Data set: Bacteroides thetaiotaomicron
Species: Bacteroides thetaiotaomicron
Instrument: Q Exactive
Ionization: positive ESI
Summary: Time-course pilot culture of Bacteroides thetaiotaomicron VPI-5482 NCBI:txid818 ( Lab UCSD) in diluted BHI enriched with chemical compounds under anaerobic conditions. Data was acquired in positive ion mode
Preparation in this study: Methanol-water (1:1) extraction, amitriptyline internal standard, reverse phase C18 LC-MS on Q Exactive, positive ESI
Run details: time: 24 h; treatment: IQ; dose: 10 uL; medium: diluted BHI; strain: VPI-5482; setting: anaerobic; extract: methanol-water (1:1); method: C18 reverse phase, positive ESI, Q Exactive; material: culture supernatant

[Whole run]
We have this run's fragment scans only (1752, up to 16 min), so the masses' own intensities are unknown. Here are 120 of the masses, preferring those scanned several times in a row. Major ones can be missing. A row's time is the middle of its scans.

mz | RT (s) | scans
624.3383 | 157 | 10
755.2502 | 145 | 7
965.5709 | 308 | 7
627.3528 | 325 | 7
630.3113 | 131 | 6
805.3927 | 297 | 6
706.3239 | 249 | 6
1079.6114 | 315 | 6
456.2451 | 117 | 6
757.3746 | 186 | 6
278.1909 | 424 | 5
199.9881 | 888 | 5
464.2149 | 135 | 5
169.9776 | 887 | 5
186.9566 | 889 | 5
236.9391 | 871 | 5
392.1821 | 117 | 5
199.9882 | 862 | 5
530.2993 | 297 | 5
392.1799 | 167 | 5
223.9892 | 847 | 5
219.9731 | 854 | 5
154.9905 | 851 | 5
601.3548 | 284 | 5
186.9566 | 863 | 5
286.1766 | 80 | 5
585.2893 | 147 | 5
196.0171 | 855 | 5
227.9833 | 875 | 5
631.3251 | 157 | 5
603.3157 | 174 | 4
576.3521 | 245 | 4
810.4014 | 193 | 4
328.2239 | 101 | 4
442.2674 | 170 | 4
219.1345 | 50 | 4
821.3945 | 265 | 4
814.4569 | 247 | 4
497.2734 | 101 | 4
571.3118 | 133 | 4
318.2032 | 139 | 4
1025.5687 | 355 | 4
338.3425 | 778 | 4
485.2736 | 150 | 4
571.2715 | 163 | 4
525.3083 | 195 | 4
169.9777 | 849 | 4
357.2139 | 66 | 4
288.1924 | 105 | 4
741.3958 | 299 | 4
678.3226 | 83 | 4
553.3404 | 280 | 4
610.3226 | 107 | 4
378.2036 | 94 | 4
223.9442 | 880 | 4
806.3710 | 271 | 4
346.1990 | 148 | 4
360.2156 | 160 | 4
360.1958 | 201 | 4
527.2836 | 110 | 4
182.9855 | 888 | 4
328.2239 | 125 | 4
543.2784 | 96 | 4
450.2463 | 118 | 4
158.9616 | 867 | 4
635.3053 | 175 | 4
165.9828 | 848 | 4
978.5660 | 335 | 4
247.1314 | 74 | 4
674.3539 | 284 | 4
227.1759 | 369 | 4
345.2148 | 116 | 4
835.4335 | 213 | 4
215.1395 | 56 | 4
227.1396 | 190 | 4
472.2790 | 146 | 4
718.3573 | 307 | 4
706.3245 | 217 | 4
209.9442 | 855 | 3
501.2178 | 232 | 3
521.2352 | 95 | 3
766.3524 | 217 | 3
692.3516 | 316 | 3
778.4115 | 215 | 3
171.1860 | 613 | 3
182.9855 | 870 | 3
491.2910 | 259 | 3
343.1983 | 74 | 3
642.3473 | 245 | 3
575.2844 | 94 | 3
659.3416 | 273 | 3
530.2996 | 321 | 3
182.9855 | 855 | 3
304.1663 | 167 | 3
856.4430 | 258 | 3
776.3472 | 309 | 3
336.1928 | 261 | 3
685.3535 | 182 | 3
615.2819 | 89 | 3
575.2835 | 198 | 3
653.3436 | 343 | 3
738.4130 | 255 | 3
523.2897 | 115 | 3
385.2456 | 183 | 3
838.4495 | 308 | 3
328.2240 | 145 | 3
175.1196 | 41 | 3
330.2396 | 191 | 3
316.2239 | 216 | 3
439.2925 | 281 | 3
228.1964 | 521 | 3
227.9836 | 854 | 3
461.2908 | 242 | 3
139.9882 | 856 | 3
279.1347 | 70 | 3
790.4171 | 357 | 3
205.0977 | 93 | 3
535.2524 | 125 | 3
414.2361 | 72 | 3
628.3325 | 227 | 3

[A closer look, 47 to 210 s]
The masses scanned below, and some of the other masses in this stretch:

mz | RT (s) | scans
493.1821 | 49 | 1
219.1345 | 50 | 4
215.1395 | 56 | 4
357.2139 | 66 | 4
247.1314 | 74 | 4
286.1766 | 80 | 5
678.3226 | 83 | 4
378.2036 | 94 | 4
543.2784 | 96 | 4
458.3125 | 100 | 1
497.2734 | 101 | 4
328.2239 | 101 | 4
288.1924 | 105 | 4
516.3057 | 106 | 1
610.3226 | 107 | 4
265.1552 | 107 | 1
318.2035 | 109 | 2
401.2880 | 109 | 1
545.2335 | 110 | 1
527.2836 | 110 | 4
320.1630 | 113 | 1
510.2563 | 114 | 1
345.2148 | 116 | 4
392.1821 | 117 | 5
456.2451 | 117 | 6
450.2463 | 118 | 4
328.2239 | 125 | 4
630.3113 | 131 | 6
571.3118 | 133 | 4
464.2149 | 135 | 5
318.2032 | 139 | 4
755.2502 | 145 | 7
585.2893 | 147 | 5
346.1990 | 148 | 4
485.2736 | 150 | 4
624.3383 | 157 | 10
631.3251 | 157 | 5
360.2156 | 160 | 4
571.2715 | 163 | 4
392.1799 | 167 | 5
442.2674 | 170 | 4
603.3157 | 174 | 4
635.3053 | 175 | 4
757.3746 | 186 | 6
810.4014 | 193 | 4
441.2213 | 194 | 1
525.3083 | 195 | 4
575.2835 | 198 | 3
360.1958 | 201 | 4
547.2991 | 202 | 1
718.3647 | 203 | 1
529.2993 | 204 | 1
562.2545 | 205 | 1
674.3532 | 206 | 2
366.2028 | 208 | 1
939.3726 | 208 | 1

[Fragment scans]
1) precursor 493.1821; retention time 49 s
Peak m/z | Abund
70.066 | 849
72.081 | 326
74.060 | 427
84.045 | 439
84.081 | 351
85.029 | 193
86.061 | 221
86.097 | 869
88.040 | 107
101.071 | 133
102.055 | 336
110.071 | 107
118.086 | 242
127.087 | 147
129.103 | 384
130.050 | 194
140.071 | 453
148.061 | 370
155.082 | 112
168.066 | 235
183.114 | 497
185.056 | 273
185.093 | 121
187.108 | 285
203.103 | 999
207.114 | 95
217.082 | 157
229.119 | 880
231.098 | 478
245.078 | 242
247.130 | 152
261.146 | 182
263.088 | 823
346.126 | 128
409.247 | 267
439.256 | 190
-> Low-mass fragments fit 168.066 C8H10NO3+, 155.082 C7H11N2O2+, 148.061 C5H10NO4+, 140.071 C7H10NO2+, 130.050 C5H8NO3+, 129.103 C6H13N2O+, 127.087 C6H11N2O+, 118.086 C5H12NO2+, 110.071 C5H8N3+, 102.055 C4H8NO2+, 101.071 C4H9N2O+, 88.040 C3H6NO2+, 86.097 C5H12N+, 86.061 C4H8NO+, 85.029 C4H5O2+, 84.081 C5H10N+, 84.045 C4H6NO+, 74.060 C3H8NO+, 72.081 C4H10N+, 70.066 C4H8N+. Tentative formulas, best first: C23H29N2O10+, score 0.14. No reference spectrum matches.

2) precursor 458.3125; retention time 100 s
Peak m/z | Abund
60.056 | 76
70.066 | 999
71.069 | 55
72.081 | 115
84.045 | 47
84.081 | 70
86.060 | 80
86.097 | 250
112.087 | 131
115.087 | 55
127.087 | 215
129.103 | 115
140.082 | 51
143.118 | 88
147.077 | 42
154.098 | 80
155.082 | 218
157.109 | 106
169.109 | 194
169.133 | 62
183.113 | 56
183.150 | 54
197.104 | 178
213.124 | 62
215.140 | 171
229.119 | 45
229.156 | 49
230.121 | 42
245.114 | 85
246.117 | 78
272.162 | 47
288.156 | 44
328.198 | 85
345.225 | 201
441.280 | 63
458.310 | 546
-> Tentative composition C24H44NO7+. This spectrum alone may not be enough to confirm it.

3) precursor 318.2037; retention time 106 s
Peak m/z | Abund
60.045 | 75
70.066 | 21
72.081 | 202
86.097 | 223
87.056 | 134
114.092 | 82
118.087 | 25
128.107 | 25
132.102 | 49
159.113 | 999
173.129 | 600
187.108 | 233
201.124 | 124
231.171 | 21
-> Ion C14H28N3O5+, likely [M+H]+ of C14H27N3O5; structure open. (p = 1.00). Class: Carboxylic acids and derivatives.
Peaks: m/z 60.045 C2H6NO+; m/z 72.081 C4H10N+; m/z 86.097 C5H12N+; m/z 87.056 C3H7N2O+; m/z 114.092 C6H12NO+; m/z 132.102 C6H14NO2+; m/z 159.113 C7H15N2O2+; m/z 173.129 C8H17N2O2+; m/z 187.108 C8H15N2O3+; m/z 201.124 C9H17N2O3+
Possible structures for C14H27N3O5 [M+H]+ (probability): Ser-Val-Ile, CCC(C)C(NC(=O)C(NC(=O)C(N)CO)C(C)C)C(=O)O: 0.20; Ser-Val-Leu, CC(C)CC(NC(=O)C(NC(=O)C(N)CO)C(C)C)C(=O)O: 0.15; Ser-Leu-Val, CC(C)CC(NC(=O)C(N)CO)C(=O)NC(C(=O)O)C(C)C: 0.07; not listed: 0.58

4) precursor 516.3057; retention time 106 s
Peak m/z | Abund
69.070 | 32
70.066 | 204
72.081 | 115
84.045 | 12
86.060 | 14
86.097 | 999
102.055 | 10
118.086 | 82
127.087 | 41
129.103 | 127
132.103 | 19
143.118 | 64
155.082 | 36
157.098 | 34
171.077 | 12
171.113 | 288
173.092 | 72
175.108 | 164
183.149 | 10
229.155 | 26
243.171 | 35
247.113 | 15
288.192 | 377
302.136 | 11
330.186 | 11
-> Low-mass fragments fit 173.092 C7H13N2O3+, 171.113 C8H15N2O2+, 143.118 C7H15N2O+, 129.103 C6H13N2O+, 118.086 C5H12NO2+, 86.097 C5H12N+, 72.081 C4H10N+, 70.066 C4H8N+. Tentative formulas, best first: C26H43N3NaO6+, score 0.13. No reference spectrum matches.

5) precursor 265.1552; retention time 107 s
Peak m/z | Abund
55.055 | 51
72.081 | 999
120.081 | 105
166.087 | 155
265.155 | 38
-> Likely Valylphenylalanine, CC(C)C(N)C(=O)NC(Cc1ccccc1)C(=O)O or a close isomer (C14H20N2O3, [M+H]+). (p = 0.77).
Peaks: m/z 55.055 C4H7+; m/z 72.081 C4H10N+; m/z 120.081 C8H10N+; m/z 166.087 C9H12NO2+; m/z 265.155 C14H21N2O3+ (precursor)

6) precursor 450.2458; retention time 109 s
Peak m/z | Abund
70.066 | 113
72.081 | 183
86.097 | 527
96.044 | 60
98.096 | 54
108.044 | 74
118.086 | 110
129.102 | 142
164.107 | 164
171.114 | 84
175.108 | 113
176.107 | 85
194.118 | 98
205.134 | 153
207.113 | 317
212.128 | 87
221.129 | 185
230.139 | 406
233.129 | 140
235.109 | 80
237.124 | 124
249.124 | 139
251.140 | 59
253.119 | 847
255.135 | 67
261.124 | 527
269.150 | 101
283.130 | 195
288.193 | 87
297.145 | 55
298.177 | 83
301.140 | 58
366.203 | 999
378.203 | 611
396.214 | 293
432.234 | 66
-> Likely magnesium adduct ion: MgC18H39N4O5Cl+. (p = 0.74)

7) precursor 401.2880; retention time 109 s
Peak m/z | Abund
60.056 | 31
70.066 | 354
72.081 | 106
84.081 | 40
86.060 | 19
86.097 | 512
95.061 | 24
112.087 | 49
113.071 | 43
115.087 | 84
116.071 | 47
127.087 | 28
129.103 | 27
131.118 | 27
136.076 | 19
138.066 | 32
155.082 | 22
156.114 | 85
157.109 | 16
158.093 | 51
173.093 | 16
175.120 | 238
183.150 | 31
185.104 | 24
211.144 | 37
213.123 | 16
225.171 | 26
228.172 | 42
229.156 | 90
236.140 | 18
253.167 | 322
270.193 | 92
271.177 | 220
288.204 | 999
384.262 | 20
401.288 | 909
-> [M+H]+ of C18H36N6O4; a weak lead is Ile-Arg-Leu, CCC(C)C(N)C(=O)NC(CCCN=C(N)N)C(=O)NC(CC(C)C)C(=O)O or something close to it. (p = 0.53). Class: Polypeptides.
Peaks: m/z 70.066 C4H8N+; m/z 72.081 C4H10N+; m/z 86.097 C5H12N+; m/z 112.087 C5H10N3+; m/z 113.071 C5H9N2O+; m/z 115.087 C5H11N2O+; m/z 116.071 C5H10NO2+; m/z 156.114 C7H14N3O+; m/z 158.093 C6H12N3O2+; m/z 175.120 C6H15N4O2+; m/z 228.172 C11H22N3O2+; m/z 229.156 C11H21N2O3+; m/z 253.167 C12H21N4O2+; m/z 270.193 C12H24N5O2+; m/z 271.177 C12H23N4O3+; m/z 288.204 C12H26N5O3+; m/z 401.288 C18H37N6O4+ (precursor)

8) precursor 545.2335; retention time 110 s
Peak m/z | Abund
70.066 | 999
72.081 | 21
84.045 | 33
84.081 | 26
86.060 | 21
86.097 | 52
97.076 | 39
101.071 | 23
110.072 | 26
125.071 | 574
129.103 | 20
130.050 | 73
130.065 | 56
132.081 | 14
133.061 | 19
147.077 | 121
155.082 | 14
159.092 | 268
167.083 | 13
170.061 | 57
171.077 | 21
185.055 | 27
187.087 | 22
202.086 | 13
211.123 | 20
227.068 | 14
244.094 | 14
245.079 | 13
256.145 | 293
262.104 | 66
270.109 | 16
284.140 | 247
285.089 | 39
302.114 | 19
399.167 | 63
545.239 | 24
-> Low-mass fragments fit 159.092 C10H11N2+, 147.077 C5H11N2O3+, 130.065 C9H8N+, 130.050 C5H8NO3+, 125.071 C6H9N2O+, 86.097 C5H12N+, 70.066 C4H8N+. No formula scored well. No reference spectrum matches.

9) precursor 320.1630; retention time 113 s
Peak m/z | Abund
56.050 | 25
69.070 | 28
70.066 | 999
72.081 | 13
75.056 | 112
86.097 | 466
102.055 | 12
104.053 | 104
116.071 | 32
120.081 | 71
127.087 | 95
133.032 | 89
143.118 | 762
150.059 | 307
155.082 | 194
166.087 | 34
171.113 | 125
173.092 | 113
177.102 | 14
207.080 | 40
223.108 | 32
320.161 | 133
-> Ion C16H22N3O4+, likely [M+H]+ of C16H21N3O4; structure open. (p = 0.71).
Peaks: m/z 70.066 C4H8N+; m/z 75.056 C2H7N2O+; m/z 86.097 C5H12N+; m/z 120.081 C8H10N+; m/z 127.087 C6H11N2O+; m/z 143.118 C7H15N2O+; m/z 155.082 C7H11N2O2+; m/z 171.113 C8H15N2O2+; m/z 173.092 C7H13N2O3+; m/z 320.161 C16H22N3O4+ (precursor)
Possible structures for C16H21N3O4 [M+H]+ (probability): Pro-Gly-Phe, O=C(CNC(=O)C1CCCN1)NC(Cc1ccccc1)C(=O)O: 0.14; Phe-Pro-Gly, NC(Cc1ccccc1)C(=O)N1CCCC1C(=O)NCC(=O)O: 0.08; Gly-Pro-Phe, NCC(=O)N1CCCC1C(=O)NC(Cc1ccccc1)C(=O)O: 0.06; not listed: 0.72

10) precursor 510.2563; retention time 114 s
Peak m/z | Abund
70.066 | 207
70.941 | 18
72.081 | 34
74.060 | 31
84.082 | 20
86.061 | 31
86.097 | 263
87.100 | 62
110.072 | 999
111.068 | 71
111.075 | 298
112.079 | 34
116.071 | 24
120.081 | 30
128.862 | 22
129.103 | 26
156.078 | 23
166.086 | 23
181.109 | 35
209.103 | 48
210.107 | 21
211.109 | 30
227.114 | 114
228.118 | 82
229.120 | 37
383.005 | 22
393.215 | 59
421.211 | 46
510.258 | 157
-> Tentative composition C23H36N5O8+. This ion alone may not settle the call. (p = 0.78).
Peaks: m/z 70.066 C4H8N+; m/z 86.097 C5H12N+; m/z 110.072 C5H8N3+; m/z 227.114 C9H15N4O3+; m/z 510.258 C23H36N5O8+ (precursor)

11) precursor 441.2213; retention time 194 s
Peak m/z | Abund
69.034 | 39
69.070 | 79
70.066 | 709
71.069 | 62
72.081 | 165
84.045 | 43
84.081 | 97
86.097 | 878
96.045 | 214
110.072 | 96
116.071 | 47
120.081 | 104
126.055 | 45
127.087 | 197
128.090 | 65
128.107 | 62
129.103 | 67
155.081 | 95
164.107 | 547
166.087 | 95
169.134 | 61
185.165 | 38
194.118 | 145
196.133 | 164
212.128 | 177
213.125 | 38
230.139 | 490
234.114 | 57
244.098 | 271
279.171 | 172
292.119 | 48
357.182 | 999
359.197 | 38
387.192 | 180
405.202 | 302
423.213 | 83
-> Low-mass fragments fit 169.134 C9H17N2O+, 166.087 C9H12NO2+, 164.107 C10H14NO+, 155.081 C7H11N2O2+, 129.103 C6H13N2O+, 128.107 C7H14NO+, 127.087 C6H11N2O+, 120.081 C8H10N+, 110.072 C5H8N3+, 96.045 C5H6NO+, 86.097 C5H12N+, 84.081 C5H10N+, 72.081 C4H10N+, 70.066 C4H8N+, 69.070 C5H9+. No formula scored well. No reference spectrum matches.

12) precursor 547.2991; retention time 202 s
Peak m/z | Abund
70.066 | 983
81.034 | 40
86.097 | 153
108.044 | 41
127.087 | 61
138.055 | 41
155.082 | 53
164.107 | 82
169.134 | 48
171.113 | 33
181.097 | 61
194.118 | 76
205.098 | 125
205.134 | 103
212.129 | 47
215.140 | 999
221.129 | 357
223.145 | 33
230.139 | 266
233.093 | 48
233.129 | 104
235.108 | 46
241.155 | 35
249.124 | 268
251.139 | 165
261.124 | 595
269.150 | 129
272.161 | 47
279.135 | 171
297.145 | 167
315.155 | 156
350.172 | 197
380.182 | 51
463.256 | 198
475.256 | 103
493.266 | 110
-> Neutral losses: 3 H2O to 493.266. Low-mass fragments fit 164.107 C10H14NO+, 155.082 C7H11N2O2+, 127.087 C6H11N2O+, 86.097 C5H12N+, 70.066 C4H8N+. Tentative formulas, best first: C24H43N4O10+, score 0.25. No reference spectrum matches.

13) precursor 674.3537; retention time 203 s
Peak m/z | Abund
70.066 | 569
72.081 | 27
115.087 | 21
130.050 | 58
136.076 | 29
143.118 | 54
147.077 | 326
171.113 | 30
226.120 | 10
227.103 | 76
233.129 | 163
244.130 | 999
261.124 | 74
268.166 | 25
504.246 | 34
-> [M+H]+ of C32H47N7O9; a weak lead is CC(N)C(=O)NC(C(=O)N1CCCC1C(=O)NC(Cc1ccc(O)cc1)C(=O)N1CCCC1C(=O)NC(CCC(N)=O)C(=O)O)C(C)C or something close to it. (p = 0.56).
Peaks: m/z 70.066 C4H8N+; m/z 130.050 C5H8NO3+; m/z 143.118 C7H15N2O+; m/z 147.077 C5H11N2O3+; m/z 227.103 C10H15N2O4+; m/z 233.129 C13H17N2O2+; m/z 244.130 C10H18N3O4+; m/z 261.124 C14H17N2O3+

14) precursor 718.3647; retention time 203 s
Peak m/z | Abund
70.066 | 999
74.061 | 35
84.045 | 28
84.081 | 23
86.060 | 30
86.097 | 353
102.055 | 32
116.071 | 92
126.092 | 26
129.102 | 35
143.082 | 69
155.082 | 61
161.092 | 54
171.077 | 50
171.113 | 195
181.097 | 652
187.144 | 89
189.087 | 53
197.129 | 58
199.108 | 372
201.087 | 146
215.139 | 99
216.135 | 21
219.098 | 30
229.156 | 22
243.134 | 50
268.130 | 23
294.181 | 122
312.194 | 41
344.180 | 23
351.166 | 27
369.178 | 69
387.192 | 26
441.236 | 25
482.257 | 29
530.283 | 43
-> Ion C30H52N7O13+, likely [M+H]+ of C30H51N7O13; structure open. (p = 0.76).
Peaks: m/z 70.066 C4H8N+; m/z 86.097 C5H12N+; m/z 116.071 C5H10NO2+; m/z 143.082 C6H11N2O2+; m/z 155.082 C7H11N2O2+; m/z 161.092 C6H13N2O3+; m/z 171.077 C7H11N2O3+; m/z 171.113 C8H15N2O2+; m/z 181.097 C9H13N2O2+; m/z 187.144 C9H19N2O2+; m/z 189.087 C7H13N2O4+; m/z 197.129 C10H17N2O2+; m/z 199.108 C9H15N2O3+; m/z 201.087 C8H13N2O4+; m/z 215.139 C10H19N2O3+; m/z 243.134 C11H19N2O4+; m/z 294.181 C13H22N6O2+•; m/z 312.194 C16H22N7+; m/z 369.178 C16H25N4O6+

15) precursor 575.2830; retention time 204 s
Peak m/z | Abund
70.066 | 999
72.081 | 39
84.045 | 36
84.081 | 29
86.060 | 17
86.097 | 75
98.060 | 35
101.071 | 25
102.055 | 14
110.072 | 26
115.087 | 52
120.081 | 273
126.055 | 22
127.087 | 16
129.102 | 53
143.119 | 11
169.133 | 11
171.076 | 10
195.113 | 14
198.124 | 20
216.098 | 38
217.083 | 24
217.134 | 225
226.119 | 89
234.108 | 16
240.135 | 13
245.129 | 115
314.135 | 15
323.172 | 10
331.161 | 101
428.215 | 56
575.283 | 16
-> Likely NC(=O)CCC(NC(=O)C1CCCN1C(=O)C1CCCN1C(=O)C(N)Cc1ccccc1)C(=O)NC(CO)C(=O)O or a close isomer (C27H38N6O8, [M+H]+). (p = 0.73).
Peaks: m/z 70.066 C4H8N+; m/z 86.097 C5H12N+; m/z 115.087 C5H11N2O+; m/z 120.081 C8H10N+; m/z 129.102 C6H13N2O+; m/z 217.134 C13H17N2O+; m/z 226.119 C10H16N3O3+; m/z 245.129 C14H17N2O2+; m/z 331.161 C13H23N4O6+; m/z 428.215 C18H30N5O7+; m/z 575.283 C27H39N6O8+ (precursor)

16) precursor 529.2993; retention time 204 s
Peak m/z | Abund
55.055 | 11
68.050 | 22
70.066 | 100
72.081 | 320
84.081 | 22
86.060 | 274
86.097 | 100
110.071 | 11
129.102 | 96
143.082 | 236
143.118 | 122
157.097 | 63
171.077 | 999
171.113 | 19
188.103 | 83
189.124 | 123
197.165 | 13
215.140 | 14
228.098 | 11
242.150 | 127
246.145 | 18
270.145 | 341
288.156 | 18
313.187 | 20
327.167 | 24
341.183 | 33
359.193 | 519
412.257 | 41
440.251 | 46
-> Ion C23H41N6O8+, likely [M+H]+ of C23H40N6O8; structure open. (p = 0.90).
Peaks: m/z 70.066 C4H8N+; m/z 72.081 C4H10N+; m/z 86.060 C4H8NO+; m/z 86.097 C5H12N+; m/z 129.102 C6H13N2O+; m/z 143.082 C6H11N2O2+; m/z 143.118 C7H15N2O+; m/z 157.097 C7H13N2O2+; m/z 171.077 C7H11N2O3+; m/z 188.103 C7H14N3O3+; m/z 189.124 C8H17N2O3+; m/z 242.150 C11H20N3O3+; m/z 270.145 C12H20N3O4+; m/z 359.193 C15H27N4O6+; m/z 412.257 C19H34N5O5+; m/z 440.251 C20H34N5O6+

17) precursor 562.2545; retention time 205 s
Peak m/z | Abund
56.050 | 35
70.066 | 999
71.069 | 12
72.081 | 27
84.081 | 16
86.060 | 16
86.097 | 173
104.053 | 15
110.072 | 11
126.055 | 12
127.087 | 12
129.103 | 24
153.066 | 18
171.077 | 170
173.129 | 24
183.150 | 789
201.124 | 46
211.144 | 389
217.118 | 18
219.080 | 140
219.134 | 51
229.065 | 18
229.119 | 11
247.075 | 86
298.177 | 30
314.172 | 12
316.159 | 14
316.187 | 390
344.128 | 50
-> Ion C23H40N5O9S+, likely [M+H]+ of C23H39N5O9S; structure open. (p = 0.81).
Peaks: m/z 70.066 C4H8N+; m/z 86.097 C5H12N+; m/z 171.077 C7H11N2O3+; m/z 183.150 C10H19N2O+; m/z 201.124 C9H17N2O3+; m/z 211.144 C11H19N2O2+; m/z 219.134 C9H19N2O4+; m/z 316.187 C14H26N3O5+; m/z 344.128 C14H22N3O5S+
Possible structures for C23H39N5O9S [M+H]+ (probability): CSCCC(NC(=O)C(N)CC(=O)O)C(=O)N1CCCC1C(=O)NC(CC(C)C)C(=O)NC(CO)C(=O)O (in silico): 0.11; not listed: 0.89

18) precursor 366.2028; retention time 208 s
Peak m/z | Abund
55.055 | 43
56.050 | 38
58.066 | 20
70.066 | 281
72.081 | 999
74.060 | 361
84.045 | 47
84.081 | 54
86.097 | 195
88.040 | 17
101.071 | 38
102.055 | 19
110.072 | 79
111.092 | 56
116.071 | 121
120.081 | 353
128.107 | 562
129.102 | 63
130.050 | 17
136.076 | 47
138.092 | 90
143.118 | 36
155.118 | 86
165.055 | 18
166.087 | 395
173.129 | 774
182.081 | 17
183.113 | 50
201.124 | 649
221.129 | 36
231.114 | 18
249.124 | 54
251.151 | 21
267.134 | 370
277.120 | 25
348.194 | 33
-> Ion C18H28N3O5+, likely [M+H]+ of C18H27N3O5; structure open. (p = 0.99).
Peaks: m/z 55.055 C4H7+; m/z 70.066 C4H8N+; m/z 72.081 C4H10N+; m/z 74.060 C3H8NO+; m/z 84.045 C4H6NO+; m/z 84.081 C5H10N+; m/z 86.097 C5H12N+; m/z 110.072 C5H8N3+; m/z 111.092 C6H11N2+; m/z 116.071 C5H10NO2+; m/z 120.081 C8H10N+; m/z 128.107 C7H14NO+; m/z 129.102 C6H13N2O+; m/z 136.076 C8H10NO+; m/z 138.092 C8H12NO+; m/z 155.118 C8H15N2O+; m/z 166.087 C9H12NO2+; m/z 173.129 C8H17N2O2+; m/z 183.113 C9H15N2O2+; m/z 201.124 C9H17N2O3+; m/z 249.124 C13H17N2O3+; m/z 267.134 C13H19N2O4+
Possible structures for C18H27N3O5 [M+H]+ (probability): Val-Thr-Phe, CC(C)C(N)C(=O)NC(C(=O)NC(Cc1ccccc1)C(=O)O)C(C)O: 0.26; Thr-Val-Phe, CC(C)C(NC(=O)C(N)C(C)O)C(=O)NC(Cc1ccccc1)C(=O)O: 0.08; not listed: 0.66

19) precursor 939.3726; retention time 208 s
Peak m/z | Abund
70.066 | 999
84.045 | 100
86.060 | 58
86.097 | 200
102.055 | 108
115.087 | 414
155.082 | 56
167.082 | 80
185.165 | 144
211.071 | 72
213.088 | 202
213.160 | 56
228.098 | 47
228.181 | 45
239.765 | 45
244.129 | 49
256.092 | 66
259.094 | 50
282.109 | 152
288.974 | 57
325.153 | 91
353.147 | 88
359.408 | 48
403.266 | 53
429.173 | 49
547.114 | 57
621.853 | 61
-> Low-mass fragments fit 167.082 C8H11N2O2+, 155.082 C7H11N2O2+, 115.087 C5H11N2O+, 102.055 C4H8NO2+, 86.097 C5H12N+, 86.060 C4H8NO+, 84.045 C4H6NO+, 70.066 C4H8N+. No formula scored well. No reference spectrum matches.

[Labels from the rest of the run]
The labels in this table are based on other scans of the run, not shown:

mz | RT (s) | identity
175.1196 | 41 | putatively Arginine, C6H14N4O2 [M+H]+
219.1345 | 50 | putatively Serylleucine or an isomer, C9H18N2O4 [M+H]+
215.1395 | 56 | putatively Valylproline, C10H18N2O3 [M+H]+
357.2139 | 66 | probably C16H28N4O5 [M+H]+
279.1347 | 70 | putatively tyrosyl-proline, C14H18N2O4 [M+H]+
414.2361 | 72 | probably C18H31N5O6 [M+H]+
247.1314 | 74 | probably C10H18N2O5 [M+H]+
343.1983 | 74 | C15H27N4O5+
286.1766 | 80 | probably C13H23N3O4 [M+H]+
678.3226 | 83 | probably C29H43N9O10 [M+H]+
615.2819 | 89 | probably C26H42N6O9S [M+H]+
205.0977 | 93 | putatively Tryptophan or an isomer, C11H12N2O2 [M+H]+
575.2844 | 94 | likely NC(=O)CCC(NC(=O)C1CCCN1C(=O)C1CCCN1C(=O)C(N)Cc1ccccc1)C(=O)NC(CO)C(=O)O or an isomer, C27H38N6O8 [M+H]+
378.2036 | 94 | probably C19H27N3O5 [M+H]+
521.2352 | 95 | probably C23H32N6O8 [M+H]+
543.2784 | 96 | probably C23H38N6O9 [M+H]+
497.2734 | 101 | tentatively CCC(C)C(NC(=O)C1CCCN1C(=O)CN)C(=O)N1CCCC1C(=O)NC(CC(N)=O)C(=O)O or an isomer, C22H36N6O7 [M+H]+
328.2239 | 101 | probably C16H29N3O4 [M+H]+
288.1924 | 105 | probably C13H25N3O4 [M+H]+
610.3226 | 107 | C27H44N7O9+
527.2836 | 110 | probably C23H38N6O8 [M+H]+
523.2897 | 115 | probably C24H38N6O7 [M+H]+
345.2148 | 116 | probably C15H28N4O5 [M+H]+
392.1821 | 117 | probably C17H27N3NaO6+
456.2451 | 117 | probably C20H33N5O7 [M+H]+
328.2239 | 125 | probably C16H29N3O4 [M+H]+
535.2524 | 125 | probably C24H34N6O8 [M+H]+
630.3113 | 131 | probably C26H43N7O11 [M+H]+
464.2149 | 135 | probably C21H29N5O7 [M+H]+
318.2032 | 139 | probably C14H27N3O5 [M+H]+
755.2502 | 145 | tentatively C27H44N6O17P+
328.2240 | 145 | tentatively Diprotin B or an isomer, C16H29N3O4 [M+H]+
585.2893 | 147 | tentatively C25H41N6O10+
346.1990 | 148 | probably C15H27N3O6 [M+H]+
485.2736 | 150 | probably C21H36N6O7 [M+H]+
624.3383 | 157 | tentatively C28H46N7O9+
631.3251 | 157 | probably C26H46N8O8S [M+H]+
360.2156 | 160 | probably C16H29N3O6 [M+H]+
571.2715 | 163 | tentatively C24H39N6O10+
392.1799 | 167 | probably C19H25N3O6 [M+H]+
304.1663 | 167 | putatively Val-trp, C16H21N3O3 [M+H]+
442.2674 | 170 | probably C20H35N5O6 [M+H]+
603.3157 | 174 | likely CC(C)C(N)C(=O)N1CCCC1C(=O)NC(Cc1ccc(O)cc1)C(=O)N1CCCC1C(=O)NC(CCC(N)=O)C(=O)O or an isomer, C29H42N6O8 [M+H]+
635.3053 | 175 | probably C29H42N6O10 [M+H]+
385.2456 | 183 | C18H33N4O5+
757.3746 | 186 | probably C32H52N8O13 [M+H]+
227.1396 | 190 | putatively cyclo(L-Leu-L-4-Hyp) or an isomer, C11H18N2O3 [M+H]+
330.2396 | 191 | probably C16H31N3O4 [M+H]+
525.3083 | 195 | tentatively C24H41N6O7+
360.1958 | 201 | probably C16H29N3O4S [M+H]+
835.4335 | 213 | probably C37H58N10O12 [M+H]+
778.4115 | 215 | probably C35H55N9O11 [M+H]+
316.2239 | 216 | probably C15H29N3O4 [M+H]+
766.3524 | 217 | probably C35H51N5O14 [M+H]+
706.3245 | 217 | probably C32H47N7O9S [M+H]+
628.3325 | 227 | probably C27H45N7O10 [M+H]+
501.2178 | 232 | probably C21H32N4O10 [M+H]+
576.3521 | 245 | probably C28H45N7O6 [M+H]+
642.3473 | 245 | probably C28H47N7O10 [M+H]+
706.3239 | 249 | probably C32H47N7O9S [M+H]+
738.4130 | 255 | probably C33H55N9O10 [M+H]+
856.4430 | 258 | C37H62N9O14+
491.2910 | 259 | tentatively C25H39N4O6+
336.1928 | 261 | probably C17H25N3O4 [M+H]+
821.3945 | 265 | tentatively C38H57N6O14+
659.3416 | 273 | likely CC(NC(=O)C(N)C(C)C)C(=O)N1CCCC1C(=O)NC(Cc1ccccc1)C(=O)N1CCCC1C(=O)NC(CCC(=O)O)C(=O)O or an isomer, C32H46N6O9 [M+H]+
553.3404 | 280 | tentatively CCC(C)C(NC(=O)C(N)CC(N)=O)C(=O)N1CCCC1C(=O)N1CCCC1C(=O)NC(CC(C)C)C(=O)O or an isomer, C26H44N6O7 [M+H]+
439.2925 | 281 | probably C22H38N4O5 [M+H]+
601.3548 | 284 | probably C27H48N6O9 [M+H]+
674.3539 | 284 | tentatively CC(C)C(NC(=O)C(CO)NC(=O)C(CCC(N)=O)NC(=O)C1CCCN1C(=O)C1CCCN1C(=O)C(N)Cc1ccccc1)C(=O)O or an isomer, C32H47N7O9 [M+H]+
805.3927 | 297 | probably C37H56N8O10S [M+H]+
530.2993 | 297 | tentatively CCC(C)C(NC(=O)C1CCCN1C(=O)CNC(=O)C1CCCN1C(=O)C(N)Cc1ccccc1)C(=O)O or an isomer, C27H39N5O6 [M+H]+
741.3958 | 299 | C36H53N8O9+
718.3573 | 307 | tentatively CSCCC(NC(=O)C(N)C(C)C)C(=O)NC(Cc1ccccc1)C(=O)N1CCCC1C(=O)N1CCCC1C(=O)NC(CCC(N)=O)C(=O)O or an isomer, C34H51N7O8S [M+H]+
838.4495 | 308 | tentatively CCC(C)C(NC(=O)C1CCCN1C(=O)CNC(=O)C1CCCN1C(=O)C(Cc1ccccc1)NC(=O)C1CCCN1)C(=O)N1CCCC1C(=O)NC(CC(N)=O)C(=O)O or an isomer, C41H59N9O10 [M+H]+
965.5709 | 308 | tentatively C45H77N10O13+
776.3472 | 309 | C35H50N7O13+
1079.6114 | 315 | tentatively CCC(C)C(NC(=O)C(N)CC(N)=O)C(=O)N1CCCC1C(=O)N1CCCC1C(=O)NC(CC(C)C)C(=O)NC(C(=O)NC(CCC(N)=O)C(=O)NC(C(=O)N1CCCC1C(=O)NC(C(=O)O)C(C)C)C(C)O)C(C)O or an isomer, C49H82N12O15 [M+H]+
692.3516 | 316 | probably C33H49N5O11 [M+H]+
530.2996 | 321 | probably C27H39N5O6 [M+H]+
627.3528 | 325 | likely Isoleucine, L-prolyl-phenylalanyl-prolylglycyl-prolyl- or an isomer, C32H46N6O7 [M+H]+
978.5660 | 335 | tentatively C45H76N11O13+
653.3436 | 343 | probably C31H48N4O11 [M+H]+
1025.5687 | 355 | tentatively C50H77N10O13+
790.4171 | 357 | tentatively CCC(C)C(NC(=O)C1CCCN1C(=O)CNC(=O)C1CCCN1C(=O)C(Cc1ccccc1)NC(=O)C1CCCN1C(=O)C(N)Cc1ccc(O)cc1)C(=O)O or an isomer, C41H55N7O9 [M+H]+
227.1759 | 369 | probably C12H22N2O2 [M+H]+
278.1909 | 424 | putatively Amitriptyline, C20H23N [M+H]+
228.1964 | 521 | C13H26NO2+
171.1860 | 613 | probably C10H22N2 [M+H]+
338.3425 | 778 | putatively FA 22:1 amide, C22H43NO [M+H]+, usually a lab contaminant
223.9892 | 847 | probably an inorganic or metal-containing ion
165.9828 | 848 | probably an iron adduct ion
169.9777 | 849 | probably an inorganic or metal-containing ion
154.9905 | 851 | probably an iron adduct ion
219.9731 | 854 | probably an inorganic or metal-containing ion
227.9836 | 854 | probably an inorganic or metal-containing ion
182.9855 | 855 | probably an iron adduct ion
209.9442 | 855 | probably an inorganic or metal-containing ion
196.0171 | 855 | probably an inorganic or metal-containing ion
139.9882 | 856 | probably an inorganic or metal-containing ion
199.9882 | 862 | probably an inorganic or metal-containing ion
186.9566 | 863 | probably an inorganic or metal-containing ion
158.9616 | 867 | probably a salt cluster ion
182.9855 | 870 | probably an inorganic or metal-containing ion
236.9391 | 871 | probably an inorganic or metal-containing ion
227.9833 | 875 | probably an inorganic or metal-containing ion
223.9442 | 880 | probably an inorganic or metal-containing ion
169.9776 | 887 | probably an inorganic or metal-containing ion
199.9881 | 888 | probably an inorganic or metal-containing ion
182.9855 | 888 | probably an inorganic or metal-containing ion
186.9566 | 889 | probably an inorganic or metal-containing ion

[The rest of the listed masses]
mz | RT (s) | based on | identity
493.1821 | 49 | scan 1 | unknown
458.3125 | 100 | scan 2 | tentatively C24H44NO7+
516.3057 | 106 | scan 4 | unknown
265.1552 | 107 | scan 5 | likely Valylphenylalanine or an isomer, C14H20N2O3 [M+H]+
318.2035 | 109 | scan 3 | probably C14H27N3O5 [M+H]+
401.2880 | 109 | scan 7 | tentatively Ile-Arg-Leu or an isomer, C18H36N6O4 [M+H]+
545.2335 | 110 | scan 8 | unknown
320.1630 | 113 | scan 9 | probably C16H21N3O4 [M+H]+
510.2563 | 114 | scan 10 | tentatively C23H36N5O8+
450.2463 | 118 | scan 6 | probably a magnesium adduct ion
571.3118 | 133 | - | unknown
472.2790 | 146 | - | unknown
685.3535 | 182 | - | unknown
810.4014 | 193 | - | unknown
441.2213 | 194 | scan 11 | unknown
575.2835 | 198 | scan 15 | likely NC(=O)CCC(NC(=O)C1CCCN1C(=O)C1CCCN1C(=O)C(N)Cc1ccccc1)C(=O)NC(CO)C(=O)O or an isomer, C27H38N6O8 [M+H]+
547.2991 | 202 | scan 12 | unknown
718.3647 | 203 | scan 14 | probably C30H51N7O13 [M+H]+
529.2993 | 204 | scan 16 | probably C23H40N6O8 [M+H]+
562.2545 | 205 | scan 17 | probably C23H39N5O9S [M+H]+
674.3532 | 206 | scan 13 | tentatively CC(N)C(=O)NC(C(=O)N1CCCC1C(=O)NC(Cc1ccc(O)cc1)C(=O)N1CCCC1C(=O)NC(CCC(N)=O)C(=O)O)C(C)C or an isomer, C32H47N7O9 [M+H]+
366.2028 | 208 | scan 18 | probably C18H27N3O5 [M+H]+
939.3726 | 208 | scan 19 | unknown
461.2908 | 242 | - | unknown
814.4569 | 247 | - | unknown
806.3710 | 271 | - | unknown